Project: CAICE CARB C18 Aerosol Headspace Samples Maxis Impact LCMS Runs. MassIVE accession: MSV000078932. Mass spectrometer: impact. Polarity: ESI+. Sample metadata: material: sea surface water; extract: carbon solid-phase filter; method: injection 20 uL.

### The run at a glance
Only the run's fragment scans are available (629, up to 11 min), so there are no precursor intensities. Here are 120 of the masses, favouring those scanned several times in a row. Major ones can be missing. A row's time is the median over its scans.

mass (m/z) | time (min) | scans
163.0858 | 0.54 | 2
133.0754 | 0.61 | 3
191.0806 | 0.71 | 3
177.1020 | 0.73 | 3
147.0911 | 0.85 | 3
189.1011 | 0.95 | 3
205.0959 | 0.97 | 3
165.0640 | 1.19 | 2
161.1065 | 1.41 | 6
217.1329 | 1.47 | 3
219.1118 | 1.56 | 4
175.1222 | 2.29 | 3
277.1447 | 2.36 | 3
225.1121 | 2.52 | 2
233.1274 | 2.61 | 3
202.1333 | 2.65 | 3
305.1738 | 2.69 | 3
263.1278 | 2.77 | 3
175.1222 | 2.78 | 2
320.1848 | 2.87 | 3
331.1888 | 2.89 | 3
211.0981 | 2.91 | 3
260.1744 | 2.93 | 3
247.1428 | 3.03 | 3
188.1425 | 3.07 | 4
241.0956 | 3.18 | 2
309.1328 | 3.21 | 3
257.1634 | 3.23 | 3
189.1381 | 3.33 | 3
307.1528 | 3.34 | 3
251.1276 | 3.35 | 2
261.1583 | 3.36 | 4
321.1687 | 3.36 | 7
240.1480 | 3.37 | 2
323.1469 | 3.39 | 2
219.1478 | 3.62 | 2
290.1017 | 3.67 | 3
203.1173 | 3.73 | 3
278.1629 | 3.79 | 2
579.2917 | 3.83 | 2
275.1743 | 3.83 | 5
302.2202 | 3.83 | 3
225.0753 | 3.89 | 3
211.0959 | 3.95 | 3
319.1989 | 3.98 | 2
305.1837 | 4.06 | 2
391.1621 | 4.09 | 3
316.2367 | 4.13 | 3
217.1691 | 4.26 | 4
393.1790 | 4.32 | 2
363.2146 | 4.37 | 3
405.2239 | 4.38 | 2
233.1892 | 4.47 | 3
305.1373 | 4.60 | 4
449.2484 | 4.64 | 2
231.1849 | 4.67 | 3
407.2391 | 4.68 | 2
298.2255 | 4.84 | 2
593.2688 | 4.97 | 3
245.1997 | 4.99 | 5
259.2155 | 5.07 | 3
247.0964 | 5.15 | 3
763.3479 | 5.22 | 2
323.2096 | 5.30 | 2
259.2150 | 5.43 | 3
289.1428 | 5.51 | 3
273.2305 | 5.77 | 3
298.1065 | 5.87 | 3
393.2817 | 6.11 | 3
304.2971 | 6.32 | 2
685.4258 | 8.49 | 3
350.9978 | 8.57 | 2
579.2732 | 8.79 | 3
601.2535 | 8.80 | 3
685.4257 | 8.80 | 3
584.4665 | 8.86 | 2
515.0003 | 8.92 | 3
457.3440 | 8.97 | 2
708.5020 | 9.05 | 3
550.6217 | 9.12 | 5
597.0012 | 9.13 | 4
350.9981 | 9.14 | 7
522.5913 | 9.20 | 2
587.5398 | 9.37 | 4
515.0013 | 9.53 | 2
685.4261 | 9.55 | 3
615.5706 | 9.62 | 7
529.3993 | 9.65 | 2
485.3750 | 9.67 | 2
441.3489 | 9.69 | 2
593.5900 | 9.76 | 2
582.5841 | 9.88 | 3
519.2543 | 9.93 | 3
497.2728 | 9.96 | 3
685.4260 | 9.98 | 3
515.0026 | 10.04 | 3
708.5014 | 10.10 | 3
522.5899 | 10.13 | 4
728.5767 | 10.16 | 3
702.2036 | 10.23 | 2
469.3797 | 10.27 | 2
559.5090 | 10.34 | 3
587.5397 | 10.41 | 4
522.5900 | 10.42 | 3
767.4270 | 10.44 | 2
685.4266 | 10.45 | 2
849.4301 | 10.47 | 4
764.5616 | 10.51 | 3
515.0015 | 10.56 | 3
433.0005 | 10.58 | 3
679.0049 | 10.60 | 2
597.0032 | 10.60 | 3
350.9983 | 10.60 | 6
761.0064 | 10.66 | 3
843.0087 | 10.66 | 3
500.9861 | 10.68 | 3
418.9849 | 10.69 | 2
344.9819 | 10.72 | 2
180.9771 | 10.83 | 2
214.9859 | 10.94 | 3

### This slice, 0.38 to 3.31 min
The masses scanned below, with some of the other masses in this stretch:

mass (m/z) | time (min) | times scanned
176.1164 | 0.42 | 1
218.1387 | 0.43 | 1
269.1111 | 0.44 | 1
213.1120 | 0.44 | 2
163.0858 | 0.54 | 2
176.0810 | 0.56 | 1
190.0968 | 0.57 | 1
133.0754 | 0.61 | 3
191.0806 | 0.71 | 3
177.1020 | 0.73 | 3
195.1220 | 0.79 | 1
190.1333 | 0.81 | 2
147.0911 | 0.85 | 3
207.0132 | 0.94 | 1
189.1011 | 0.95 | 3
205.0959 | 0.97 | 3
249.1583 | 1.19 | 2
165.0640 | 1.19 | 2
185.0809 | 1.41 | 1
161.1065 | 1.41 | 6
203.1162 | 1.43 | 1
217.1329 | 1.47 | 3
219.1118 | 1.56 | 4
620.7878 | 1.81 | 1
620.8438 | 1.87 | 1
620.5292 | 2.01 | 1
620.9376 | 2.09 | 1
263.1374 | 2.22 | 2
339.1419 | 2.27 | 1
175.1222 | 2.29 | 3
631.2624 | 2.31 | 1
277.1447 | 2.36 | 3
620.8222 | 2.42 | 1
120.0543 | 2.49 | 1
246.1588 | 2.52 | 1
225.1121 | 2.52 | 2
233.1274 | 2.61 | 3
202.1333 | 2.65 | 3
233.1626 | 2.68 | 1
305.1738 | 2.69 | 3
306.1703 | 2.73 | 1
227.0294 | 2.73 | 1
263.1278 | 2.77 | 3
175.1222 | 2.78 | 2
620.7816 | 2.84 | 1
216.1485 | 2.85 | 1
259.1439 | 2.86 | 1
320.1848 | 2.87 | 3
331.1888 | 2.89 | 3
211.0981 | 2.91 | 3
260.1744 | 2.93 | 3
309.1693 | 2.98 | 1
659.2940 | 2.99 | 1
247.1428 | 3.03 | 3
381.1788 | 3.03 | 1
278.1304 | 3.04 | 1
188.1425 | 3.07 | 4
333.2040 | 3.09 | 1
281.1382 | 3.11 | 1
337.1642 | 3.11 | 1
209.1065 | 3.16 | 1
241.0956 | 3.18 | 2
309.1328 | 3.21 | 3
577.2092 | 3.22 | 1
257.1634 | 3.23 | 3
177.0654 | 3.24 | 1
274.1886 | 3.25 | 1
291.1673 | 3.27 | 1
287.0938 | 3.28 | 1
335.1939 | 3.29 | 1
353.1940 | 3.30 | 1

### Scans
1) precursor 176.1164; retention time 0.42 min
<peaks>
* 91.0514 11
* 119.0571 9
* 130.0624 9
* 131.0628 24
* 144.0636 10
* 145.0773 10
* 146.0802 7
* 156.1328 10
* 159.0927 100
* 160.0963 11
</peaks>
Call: Best ion formula, uncertain: C10H14N3+. Confidence 0.56.
Peak assignments:
- m/z 159.0927 C10H11N2+ (loss of NH3)
- m/z 145.0773 C9H9N2+ (loss of CH5N)

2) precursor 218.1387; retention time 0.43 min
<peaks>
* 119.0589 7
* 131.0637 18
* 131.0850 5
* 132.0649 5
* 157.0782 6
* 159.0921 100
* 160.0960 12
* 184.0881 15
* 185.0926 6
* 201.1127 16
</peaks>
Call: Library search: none. No confident formula. Neutral losses: NH3 to 201.1127.

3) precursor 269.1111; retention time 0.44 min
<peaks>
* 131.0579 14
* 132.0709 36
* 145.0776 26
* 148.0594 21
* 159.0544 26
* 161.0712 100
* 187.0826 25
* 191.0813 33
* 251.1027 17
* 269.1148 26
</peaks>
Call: Best ion formula, uncertain: C12H17N2O5+. Confidence 0.58.
Candidates for C12H16N2O5 [M+H]+, with the chance of each:
- 1-C-1H-benzimidazol-2-ylpentitol, OCC(O)C(O)C(O)C(O)c1nc2ccccc2[nH]1: 37%
- other: 63%
Peak assignments:
- m/z 269.1148 C12H17N2O5+ (precursor)
- m/z 251.1027 C12H15N2O4+ (loss of H2O)
- m/z 191.0813 C10H11N2O2+ (loss of C2H6O3)
- m/z 161.0712 C9H9N2O+
- m/z 159.0544 C9H7N2O+
- m/z 148.0594 C5H10NO4+
- m/z 145.0776 C9H9N2+

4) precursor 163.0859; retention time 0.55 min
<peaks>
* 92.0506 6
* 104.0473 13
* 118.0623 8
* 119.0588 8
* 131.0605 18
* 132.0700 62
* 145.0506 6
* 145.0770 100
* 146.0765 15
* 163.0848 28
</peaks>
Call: Likely formula C9H10N2O ([M+H]+, ion C9H11N2O+). This scan alone may not settle the call. Confidence 0.84.
Peak assignments:
- m/z 163.0848 C9H11N2O+ (precursor)
- m/z 145.0770 C9H9N2+ (loss of H2O)
- m/z 131.0605 C8H7N2+ (loss of CH4O)
- m/z 119.0588 C7H7N2+ (loss of C2H4O)
- m/z 92.0506 C6H6N+ (loss of C3H5NO)

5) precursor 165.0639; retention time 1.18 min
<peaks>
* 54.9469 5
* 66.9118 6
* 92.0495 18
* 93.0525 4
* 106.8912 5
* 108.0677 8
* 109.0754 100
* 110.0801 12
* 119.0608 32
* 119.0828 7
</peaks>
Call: Likely formula C8H8N2O2 ([M+H]+, ion C8H9N2O2+). This scan alone may not settle the call. Confidence 0.90.
Candidates for C8H8N2O2 [M+H]+, with the chance of each:
- N-(2-formamidophenyl)formamide, O=CNc1ccccc1NC=O: 27%
- Nc1ccccc1NC(=O)C=O (in silico): 6%
- 3-hydroxy-3,4-dihydro-1H-quinoxalin-2-one, O=C1Nc2ccccc2NC1O: 3%
- other: 64%
Peak assignments:
- m/z 119.0608 C7H7N2+ (loss of CH2O2)
- m/z 109.0754 C6H9N2+ (loss of C2O2)
- m/z 92.0495 C6H6N+ (loss of C2H3NO2)

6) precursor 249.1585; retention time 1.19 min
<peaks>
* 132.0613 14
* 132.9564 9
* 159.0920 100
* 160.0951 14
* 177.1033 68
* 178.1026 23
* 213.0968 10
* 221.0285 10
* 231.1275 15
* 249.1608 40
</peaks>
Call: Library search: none. Ranked ion formulas (unconfirmed): C14H21N2O2+, score 0.27.

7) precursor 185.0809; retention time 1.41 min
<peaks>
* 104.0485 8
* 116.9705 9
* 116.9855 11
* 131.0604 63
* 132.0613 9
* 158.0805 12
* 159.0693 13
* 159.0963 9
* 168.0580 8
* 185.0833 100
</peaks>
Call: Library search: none. Ranked ion formulas (unconfirmed): C10H9N4+, score 0.47.

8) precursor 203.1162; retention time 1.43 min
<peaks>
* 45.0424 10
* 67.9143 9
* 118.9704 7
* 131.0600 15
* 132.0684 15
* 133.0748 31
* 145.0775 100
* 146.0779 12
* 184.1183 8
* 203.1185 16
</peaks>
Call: Best ion formula, uncertain: C12H15N2O+. Confidence 0.55.
Peak assignments:
- m/z 203.1185 C12H15N2O+ (precursor)
- m/z 145.0775 C9H9N2+ (loss of C3H6O)
- m/z 133.0748 C8H9N2+ (loss of C4H6O)
- m/z 131.0600 C8H7N2+ (loss of C4H8O)

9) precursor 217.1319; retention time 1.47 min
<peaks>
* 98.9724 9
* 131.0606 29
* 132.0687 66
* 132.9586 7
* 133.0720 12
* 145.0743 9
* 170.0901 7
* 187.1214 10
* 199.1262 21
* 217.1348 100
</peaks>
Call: Likely formula C13H16N2O ([M+H]+, ion C13H17N2O+). This scan alone may not settle the call. Confidence 0.76.
Peak assignments:
- m/z 217.1348 C13H17N2O+ (precursor)
- m/z 187.1214 C12H15N2+ (loss of CH2O)
- m/z 145.0743 C9H9N2+ (loss of C4H8O)
- m/z 131.0606 C8H7N2+ (loss of C5H10O)

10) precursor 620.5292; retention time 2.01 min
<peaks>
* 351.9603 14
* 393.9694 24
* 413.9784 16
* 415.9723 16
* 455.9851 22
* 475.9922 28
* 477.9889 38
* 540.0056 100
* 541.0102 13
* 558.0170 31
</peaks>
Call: Likely inorganic or metal-containing ion. Confidence 0.80.

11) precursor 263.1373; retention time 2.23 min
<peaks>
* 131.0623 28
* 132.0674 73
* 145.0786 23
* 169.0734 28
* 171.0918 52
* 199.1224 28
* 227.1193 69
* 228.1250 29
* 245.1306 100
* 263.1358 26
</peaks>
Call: Best ion formula, uncertain: C14H19N2O3+. Confidence 0.57.
Peak assignments:
- m/z 245.1306 C14H17N2O2+ (loss of H2O)
- m/z 227.1193 C14H15N2O+ (loss of 2 H2O)
- m/z 199.1224 C13H15N2+ (loss of CH2O2 + H2O)
- m/z 171.0918 C11H11N2+ (loss of C3H8O3)
- m/z 131.0623 C8H7N2+

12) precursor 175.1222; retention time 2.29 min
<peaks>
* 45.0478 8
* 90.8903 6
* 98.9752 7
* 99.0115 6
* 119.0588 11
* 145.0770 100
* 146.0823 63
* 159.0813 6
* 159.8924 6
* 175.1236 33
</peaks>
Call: Likely formula C11H14N2 ([M+H]+, ion C11H15N2+). Confidence 0.98.
Peak assignments:
- m/z 175.1236 C11H15N2+ (precursor)
- m/z 145.0770 C9H9N2+ (loss of C2H6)
- m/z 119.0588 C7H7N2+ (loss of C4H8)

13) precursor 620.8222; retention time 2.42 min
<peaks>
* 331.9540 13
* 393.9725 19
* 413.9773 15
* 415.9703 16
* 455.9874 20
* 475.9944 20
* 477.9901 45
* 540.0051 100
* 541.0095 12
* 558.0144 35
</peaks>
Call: Likely inorganic or metal-containing ion. Confidence 0.80.

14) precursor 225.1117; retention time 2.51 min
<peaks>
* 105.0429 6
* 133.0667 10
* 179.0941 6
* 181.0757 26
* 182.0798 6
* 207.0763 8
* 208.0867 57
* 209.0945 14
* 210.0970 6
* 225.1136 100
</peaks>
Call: Likely formula C13H12N4 ([M+H]+, ion C13H13N4+). Confidence 0.78.
Peak assignments:
- m/z 225.1136 C13H13N4+ (precursor)
- m/z 208.0867 C13H10N3+ (loss of NH3)
- m/z 181.0757 C12H9N2+ (loss of CH4N2)
- m/z 105.0429 C6H5N2+

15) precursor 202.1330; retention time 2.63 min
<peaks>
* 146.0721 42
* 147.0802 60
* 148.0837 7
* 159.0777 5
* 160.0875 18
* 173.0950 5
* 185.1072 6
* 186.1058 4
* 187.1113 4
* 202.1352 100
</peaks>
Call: Likely formula C12H15N3 ([M+H]+, ion C12H16N3+). Confidence 0.94.
Candidates for C12H15N3 [M+H]+, with the chance of each:
- 7,8,9,10-tetrahydro-6H-azepino[1,2-a]benzimidazol-4-amine, Nc1cccc2c1nc1n2CCCCC1: 24%
- 7,8,9,10-tetrahydro-6H-azepino[1,2-a]benzimidazol-3-amine, Nc1ccc2c(c1)nc1n2CCCCC1: 22%
- Nc1ccc2nc3n(c2c1)CCCCC3 (in silico): 3%
- other: 51%
Peak assignments:
- m/z 202.1352 C12H16N3+ (precursor)
- m/z 185.1072 C12H13N2+ (loss of NH3)
- m/z 160.0875 C9H10N3+ (loss of C3H6)
- m/z 146.0721 C8H8N3+ (loss of C4H8)

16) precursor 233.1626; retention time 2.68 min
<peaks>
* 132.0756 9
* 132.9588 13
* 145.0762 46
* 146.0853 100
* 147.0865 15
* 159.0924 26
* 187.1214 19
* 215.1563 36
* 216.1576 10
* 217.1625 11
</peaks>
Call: Best ion formula, uncertain: C14H21N2O+. Confidence 0.54.
Peak assignments:
- m/z 215.1563 C14H19N2+ (loss of H2O)
- m/z 187.1214 C12H15N2+ (loss of C2H6O)
- m/z 159.0924 C10H11N2+ (loss of C4H10O)
- m/z 145.0762 C9H9N2+ (loss of C5H12O)

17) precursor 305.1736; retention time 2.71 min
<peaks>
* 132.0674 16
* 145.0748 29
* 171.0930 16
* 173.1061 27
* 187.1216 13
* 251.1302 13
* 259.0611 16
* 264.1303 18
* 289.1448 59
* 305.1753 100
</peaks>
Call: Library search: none. Ranked ion formulas (unconfirmed): C19H21N4+, score 0.13.

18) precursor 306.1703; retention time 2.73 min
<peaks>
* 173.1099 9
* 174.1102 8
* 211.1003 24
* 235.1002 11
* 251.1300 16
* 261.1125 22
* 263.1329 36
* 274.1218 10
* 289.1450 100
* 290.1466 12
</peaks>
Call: Likely formula C18H19N5 ([M+H]+, ion C18H20N5+). Confidence 0.92.
Peak assignments:
- m/z 289.1450 C18H17N4+ (loss of NH3)
- m/z 261.1125 C16H13N4+ (loss of C2H7N)
- m/z 251.1300 C15H15N4+ (loss of C3H5N)
- m/z 235.1002 C14H11N4+ (loss of C4H9N)
- m/z 211.1003 C12H11N4+ (loss of C6H9N)

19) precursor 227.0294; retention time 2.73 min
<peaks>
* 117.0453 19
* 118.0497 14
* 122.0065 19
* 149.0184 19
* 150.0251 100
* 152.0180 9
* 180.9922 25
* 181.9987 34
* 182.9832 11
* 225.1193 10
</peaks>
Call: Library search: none. Ranked ion formulas (unconfirmed): C9H11N2OS2+, score 0.65. Top candidate: [M+H]+ of C9H10N2OS2. If C9H11N2OS2+: assigned ions: 122.0065 C6H4NS+, 117.0453 C7H5N2+.

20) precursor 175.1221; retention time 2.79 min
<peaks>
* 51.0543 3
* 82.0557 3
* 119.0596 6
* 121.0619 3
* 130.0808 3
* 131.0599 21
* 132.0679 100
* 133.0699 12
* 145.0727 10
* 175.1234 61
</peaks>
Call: Likely formula C11H14N2 ([M+H]+, ion C11H15N2+). This scan alone may not settle the call. Confidence 0.83.
Candidates for C11H14N2 [M+H]+, with the chance of each:
- 2-Butyl-1H-benzimidazole, CCCCc1nc2ccccc2[nH]1: 39%
- other: 61%
Peak assignments:
- m/z 175.1234 C11H15N2+ (precursor)
- m/z 131.0599 C8H7N2+ (loss of C3H8)
- m/z 119.0596 C7H7N2+ (loss of C4H8)

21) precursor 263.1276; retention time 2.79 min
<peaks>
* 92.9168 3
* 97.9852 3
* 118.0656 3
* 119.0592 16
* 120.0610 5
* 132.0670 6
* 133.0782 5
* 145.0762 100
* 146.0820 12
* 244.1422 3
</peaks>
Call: Best ion formula, uncertain: C16H15N4+. This scan alone may not settle the call. Confidence 0.69.
Candidates for C16H14N4 [M+H]+, with the chance of each:
- 2-[2-(1H-benzimidazol-2-yl)ethyl]-1H-benzimidazole, c1ccc2[nH]c(CCc3nc4ccccc4[nH]3)nc2c1: 27%
- other: 73%
Peak assignments:
- m/z 145.0762 C9H9N2+
- m/z 119.0592 C7H7N2+

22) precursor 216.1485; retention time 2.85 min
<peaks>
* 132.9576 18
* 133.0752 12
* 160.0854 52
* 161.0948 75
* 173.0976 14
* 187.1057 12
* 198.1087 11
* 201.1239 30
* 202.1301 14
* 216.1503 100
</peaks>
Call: Likely formula C13H17N3 ([M+H]+, ion C13H18N3+).

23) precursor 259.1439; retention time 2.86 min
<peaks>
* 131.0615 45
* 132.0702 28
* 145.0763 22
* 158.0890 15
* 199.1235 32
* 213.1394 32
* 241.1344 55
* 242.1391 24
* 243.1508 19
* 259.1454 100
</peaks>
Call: Likely formula C15H18N2O2 ([M+H]+, ion C15H19N2O2+). Confidence 0.79.
Peak assignments:
- m/z 259.1454 C15H19N2O2+ (precursor)
- m/z 241.1344 C15H17N2O+ (loss of H2O)
- m/z 213.1394 C14H17N2+ (loss of CH2O2)
- m/z 199.1235 C13H15N2+ (loss of C2H4O2)
- m/z 145.0763 C9H9N2+
- m/z 131.0615 C8H7N2+

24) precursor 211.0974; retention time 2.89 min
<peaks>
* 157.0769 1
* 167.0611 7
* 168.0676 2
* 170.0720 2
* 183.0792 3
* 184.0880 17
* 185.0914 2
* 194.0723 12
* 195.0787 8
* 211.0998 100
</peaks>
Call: [M+H]+ of C12H10N4; a weak lead is 2,3-Phenazinediamine, Nc1cc2nc3ccccc3nc2cc1N or something close to it. Confidence 0.57.
Candidates for C12H10N4 [M+H]+, with the chance of each:
- 2,3-Phenazinediamine, Nc1cc2nc3ccccc3nc2cc1N: 48%
- phenazine-2,8-diamine, Nc1ccc2nc3ccc(N)cc3nc2c1: 5%
- phenazine-2,7-diamine, Nc1ccc2nc3cc(N)ccc3nc2c1: 5%
- phenazine-1,3-diamine, Nc1cc(N)c2nc3ccccc3nc2c1: 3%
- other: 39%
Peak assignments:
- m/z 211.0998 C12H11N4+ (precursor)
- m/z 194.0723 C12H8N3+ (loss of NH3)
- m/z 184.0880 C11H10N3+ (loss of HCN)
- m/z 170.0720 C10H8N3+ (loss of C2H3N)
- m/z 167.0611 C11H7N2+ (loss of CH4N2)
- m/z 157.0769 C10H9N2+ (loss of C2H2N2)

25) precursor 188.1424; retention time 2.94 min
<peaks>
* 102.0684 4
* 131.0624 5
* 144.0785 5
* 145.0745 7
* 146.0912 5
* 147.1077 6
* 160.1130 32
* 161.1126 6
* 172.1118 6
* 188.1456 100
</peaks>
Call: Likely formula C13H17N ([M+H]+, ion C13H18N+).

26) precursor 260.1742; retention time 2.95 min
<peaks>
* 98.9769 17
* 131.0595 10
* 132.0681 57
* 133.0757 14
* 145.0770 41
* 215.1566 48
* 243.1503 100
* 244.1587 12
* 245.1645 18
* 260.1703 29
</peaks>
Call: Likely formula C15H21N3O ([M+H]+, ion C15H22N3O+). Confidence 0.92.
Candidates for C15H21N3O [M+H]+, with the chance of each:
- NC(=O)CCCCCCCc1nc2ccccc2[nH]1 (in silico): 18%
- other: 82%
Peak assignments:
- m/z 243.1503 C15H19N2O+ (loss of NH3)
- m/z 215.1566 C14H19N2+ (loss of CH3NO)
- m/z 145.0770 C9H9N2+
- m/z 133.0757 C8H9N2+
- m/z 131.0595 C8H7N2+

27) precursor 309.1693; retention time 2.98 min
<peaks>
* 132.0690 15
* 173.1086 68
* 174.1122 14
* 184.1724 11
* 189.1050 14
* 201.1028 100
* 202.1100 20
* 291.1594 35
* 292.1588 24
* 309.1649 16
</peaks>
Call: Likely formula C18H20N4O ([M+H]+, ion C18H21N4O+). Confidence 0.81.
Peak assignments:
- m/z 291.1594 C18H19N4+ (loss of H2O)
- m/z 201.1028 C12H13N2O+
- m/z 173.1086 C11H13N2+

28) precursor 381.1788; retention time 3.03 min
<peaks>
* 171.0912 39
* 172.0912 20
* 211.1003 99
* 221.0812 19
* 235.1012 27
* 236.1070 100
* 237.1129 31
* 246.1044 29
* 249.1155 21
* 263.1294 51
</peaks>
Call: Likely formula C22H24N2O4 ([M+H]+, ion C22H25N2O4+). Confidence 0.70.
Peak assignments:
- m/z 263.1294 C15H19O4+
- m/z 236.1070 C16H14NO+
- m/z 221.0812 C12H13O4+
- m/z 171.0912 C11H11N2+

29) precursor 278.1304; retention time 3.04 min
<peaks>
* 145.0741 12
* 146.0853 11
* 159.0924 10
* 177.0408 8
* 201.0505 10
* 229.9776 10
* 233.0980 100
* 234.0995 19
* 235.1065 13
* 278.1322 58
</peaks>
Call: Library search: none. Ranked ion formulas (unconfirmed): C14H20N3OS+, score 0.12.

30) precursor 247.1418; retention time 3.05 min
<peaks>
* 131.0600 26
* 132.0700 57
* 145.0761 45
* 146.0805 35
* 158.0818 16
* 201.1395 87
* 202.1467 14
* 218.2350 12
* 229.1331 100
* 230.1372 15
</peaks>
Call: The ion is C14H19N2O2+. Confidence 1.00.
Peak assignments:
- m/z 229.1331 C14H17N2O+ (loss of H2O)
- m/z 201.1395 C13H17N2+ (loss of CH2O2)
- m/z 145.0761 C9H9N2+
- m/z 131.0600 C8H7N2+

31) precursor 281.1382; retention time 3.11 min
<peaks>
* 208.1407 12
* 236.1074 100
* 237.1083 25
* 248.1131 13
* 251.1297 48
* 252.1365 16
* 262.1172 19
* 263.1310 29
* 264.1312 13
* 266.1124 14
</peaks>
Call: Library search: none. Ranked ion formulas (unconfirmed): C16H17N4O+, score 0.29. Neutral losses: H2O to 263.1310, CH2O to 251.1297.

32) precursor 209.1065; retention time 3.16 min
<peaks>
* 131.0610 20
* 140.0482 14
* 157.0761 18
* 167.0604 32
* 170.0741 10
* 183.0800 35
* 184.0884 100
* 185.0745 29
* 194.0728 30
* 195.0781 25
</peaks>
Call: Probably not a sample metabolite as such: calcium adduct ion, CaC8H20NONa+. Confidence 0.54.

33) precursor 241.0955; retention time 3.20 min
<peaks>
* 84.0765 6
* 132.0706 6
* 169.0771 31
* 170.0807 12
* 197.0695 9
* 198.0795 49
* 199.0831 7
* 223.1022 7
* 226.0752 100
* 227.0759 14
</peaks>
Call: Likely formula C14H12N2O2 ([M+H]+, ion C14H13N2O2+). Confidence 0.95.
Candidates for C14H12N2O2 [M+H]+, with the chance of each:
- 2-(1H-benzimidazol-2-yl)-6-methoxyphenol, COc1cccc(-c2nc3ccccc3[nH]2)c1O: 22%
- 4-(1H-benzimidazol-2-yl)-2-methoxyphenol, COc1cc(-c2nc3ccccc3[nH]2)ccc1O: 12%
- other: 66%
Peak assignments:
- m/z 197.0695 C12H9N2O+ (loss of C2H4O)
- m/z 169.0771 C11H9N2+ (loss of C3H4O2)

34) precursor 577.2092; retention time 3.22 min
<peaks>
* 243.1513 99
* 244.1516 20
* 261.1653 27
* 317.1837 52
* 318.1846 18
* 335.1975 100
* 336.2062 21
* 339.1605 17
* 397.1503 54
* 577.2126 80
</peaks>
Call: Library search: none. No confident formula. Neutral losses: C6H12O6 to 397.1503.

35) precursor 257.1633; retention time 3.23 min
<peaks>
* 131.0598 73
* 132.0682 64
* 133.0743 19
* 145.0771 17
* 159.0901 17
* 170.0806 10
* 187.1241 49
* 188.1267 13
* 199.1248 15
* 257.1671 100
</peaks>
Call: The ion is C16H21N2O+. Confidence 1.00. Likely class: Benzimidazoles.
Peak assignments:
- m/z 257.1671 C16H21N2O+ (precursor)
- m/z 199.1248 C13H15N2+ (loss of C3H6O)
- m/z 187.1241 C12H15N2+ (loss of C4H6O)
- m/z 159.0901 C10H11N2+ (loss of C6H10O)
- m/z 145.0771 C9H9N2+
- m/z 131.0598 C8H7N2+

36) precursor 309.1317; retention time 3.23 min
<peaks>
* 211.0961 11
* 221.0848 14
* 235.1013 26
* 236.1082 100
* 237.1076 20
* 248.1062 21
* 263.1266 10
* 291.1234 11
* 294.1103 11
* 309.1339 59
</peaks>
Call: Likely metal adduct ion. Confidence 0.65.

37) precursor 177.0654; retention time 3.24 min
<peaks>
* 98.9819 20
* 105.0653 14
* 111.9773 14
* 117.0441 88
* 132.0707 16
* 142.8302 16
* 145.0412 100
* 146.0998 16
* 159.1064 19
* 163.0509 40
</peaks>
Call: Best ion formula, uncertain: C9H9N2O2+. Confidence 0.68.
Peak assignments:
- m/z 163.0509 C8H7N2O2+ (loss of CH2)
- m/z 145.0412 C8H5N2O+ (loss of CH4O)
- m/z 117.0441 C7H5N2+ (loss of C2H4O2)

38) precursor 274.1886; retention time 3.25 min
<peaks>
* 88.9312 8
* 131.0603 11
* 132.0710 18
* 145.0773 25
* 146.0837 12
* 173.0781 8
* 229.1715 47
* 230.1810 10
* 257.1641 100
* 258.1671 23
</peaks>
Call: Likely formula C16H23N3O ([M+H]+, ion C16H24N3O+). This scan alone may not settle the call. Confidence 0.75.
Peak assignments:
- m/z 257.1641 C16H21N2O+ (loss of NH3)
- m/z 229.1715 C15H21N2+ (loss of CH3NO)
- m/z 145.0773 C9H9N2+
- m/z 131.0603 C8H7N2+

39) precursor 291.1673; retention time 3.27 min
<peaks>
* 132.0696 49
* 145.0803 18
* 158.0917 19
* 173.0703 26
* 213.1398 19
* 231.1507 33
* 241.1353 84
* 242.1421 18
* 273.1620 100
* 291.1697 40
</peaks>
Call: Best ion formula, uncertain: C16H23N2O3+. Confidence 0.66.
Peak assignments:
- m/z 273.1620 C16H21N2O2+ (loss of H2O)
- m/z 241.1353 C15H17N2O+
- m/z 231.1507 C14H19N2O+ (loss of C2H4O2)
- m/z 213.1398 C14H17N2+ (loss of C2H6O3)
- m/z 173.0703 C10H9N2O+

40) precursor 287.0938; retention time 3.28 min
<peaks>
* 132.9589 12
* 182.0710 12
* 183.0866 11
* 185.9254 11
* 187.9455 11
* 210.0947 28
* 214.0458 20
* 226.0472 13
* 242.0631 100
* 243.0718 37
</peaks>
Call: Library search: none. Ranked ion formulas (unconfirmed): C14H15N4OS+, score 0.11.

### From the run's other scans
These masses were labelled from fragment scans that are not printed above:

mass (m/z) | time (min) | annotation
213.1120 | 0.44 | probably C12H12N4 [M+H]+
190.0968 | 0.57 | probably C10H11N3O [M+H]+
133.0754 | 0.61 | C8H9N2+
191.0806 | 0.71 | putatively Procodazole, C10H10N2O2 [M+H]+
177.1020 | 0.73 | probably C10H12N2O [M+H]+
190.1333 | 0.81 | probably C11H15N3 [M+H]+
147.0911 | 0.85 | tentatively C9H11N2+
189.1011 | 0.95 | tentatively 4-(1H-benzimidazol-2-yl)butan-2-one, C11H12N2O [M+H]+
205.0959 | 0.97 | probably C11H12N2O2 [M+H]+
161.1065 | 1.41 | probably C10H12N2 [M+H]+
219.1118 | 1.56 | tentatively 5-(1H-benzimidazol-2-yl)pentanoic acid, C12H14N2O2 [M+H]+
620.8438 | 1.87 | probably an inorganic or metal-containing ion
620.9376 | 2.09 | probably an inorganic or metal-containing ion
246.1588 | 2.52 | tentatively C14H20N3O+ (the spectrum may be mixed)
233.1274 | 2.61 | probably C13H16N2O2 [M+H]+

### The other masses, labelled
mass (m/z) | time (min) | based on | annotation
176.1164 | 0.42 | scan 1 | tentatively C10H14N3+
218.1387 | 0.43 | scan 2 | no label
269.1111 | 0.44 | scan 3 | tentatively C12H17N2O5+
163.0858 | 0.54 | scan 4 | probably C9H10N2O [M+H]+
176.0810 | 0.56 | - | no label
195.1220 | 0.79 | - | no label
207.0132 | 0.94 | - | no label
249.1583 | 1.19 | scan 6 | no label
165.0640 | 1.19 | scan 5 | probably C8H8N2O2 [M+H]+
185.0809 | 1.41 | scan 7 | no label
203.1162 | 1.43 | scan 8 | tentatively C12H15N2O+
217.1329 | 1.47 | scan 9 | probably C13H16N2O [M+H]+
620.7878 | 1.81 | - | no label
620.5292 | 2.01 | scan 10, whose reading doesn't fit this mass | no label
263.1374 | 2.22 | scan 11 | tentatively C14H19N2O3+
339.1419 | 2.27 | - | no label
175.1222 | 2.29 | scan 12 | probably C11H14N2 [M+H]+
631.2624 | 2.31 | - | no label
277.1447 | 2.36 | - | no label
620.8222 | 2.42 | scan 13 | probably an inorganic or metal-containing ion
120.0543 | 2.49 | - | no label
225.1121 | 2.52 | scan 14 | probably C13H12N4 [M+H]+
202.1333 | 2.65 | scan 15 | probably C12H15N3 [M+H]+
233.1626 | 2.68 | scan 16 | tentatively C14H21N2O+
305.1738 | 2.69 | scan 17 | no label
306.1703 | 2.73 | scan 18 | probably C18H19N5 [M+H]+
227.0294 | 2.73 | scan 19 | no label
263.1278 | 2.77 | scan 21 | tentatively C16H15N4+
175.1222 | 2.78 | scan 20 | probably C11H14N2 [M+H]+
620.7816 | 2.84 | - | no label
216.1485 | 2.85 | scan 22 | probably C13H17N3 [M+H]+
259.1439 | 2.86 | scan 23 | probably C15H18N2O2 [M+H]+
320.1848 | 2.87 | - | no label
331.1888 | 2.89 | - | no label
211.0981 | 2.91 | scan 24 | tentatively 2,3-Phenazinediamine or an isomer, C12H10N4 [M+H]+
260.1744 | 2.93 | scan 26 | probably C15H21N3O [M+H]+
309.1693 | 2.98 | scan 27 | probably C18H20N4O [M+H]+
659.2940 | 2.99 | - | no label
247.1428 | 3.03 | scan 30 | C14H19N2O2+
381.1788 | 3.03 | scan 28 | probably C22H24N2O4 [M+H]+
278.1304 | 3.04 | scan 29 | no label
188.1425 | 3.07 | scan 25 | probably C13H17N [M+H]+
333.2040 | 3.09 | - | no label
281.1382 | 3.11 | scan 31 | no label
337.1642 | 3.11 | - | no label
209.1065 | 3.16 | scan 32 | probably a calcium adduct ion
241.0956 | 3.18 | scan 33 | probably C14H12N2O2 [M+H]+
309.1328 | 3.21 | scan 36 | probably a metal adduct ion
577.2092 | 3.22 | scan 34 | no label
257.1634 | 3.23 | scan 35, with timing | probably [M+H-NH3]+ of the molecule that gives 274.1886 (C16H23N3O)
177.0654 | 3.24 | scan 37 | tentatively C9H9N2O2+
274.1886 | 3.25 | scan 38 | probably C16H23N3O [M+H]+
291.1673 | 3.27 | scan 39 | tentatively C16H23N2O3+
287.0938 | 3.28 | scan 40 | no label
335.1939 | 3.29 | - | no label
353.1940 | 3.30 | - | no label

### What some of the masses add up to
- At 3.25 min, 2 masses probably come from one molecule, C16H23N3O: 274.1886 [M+H]+ and 257.1634 [M+H-NH3]+.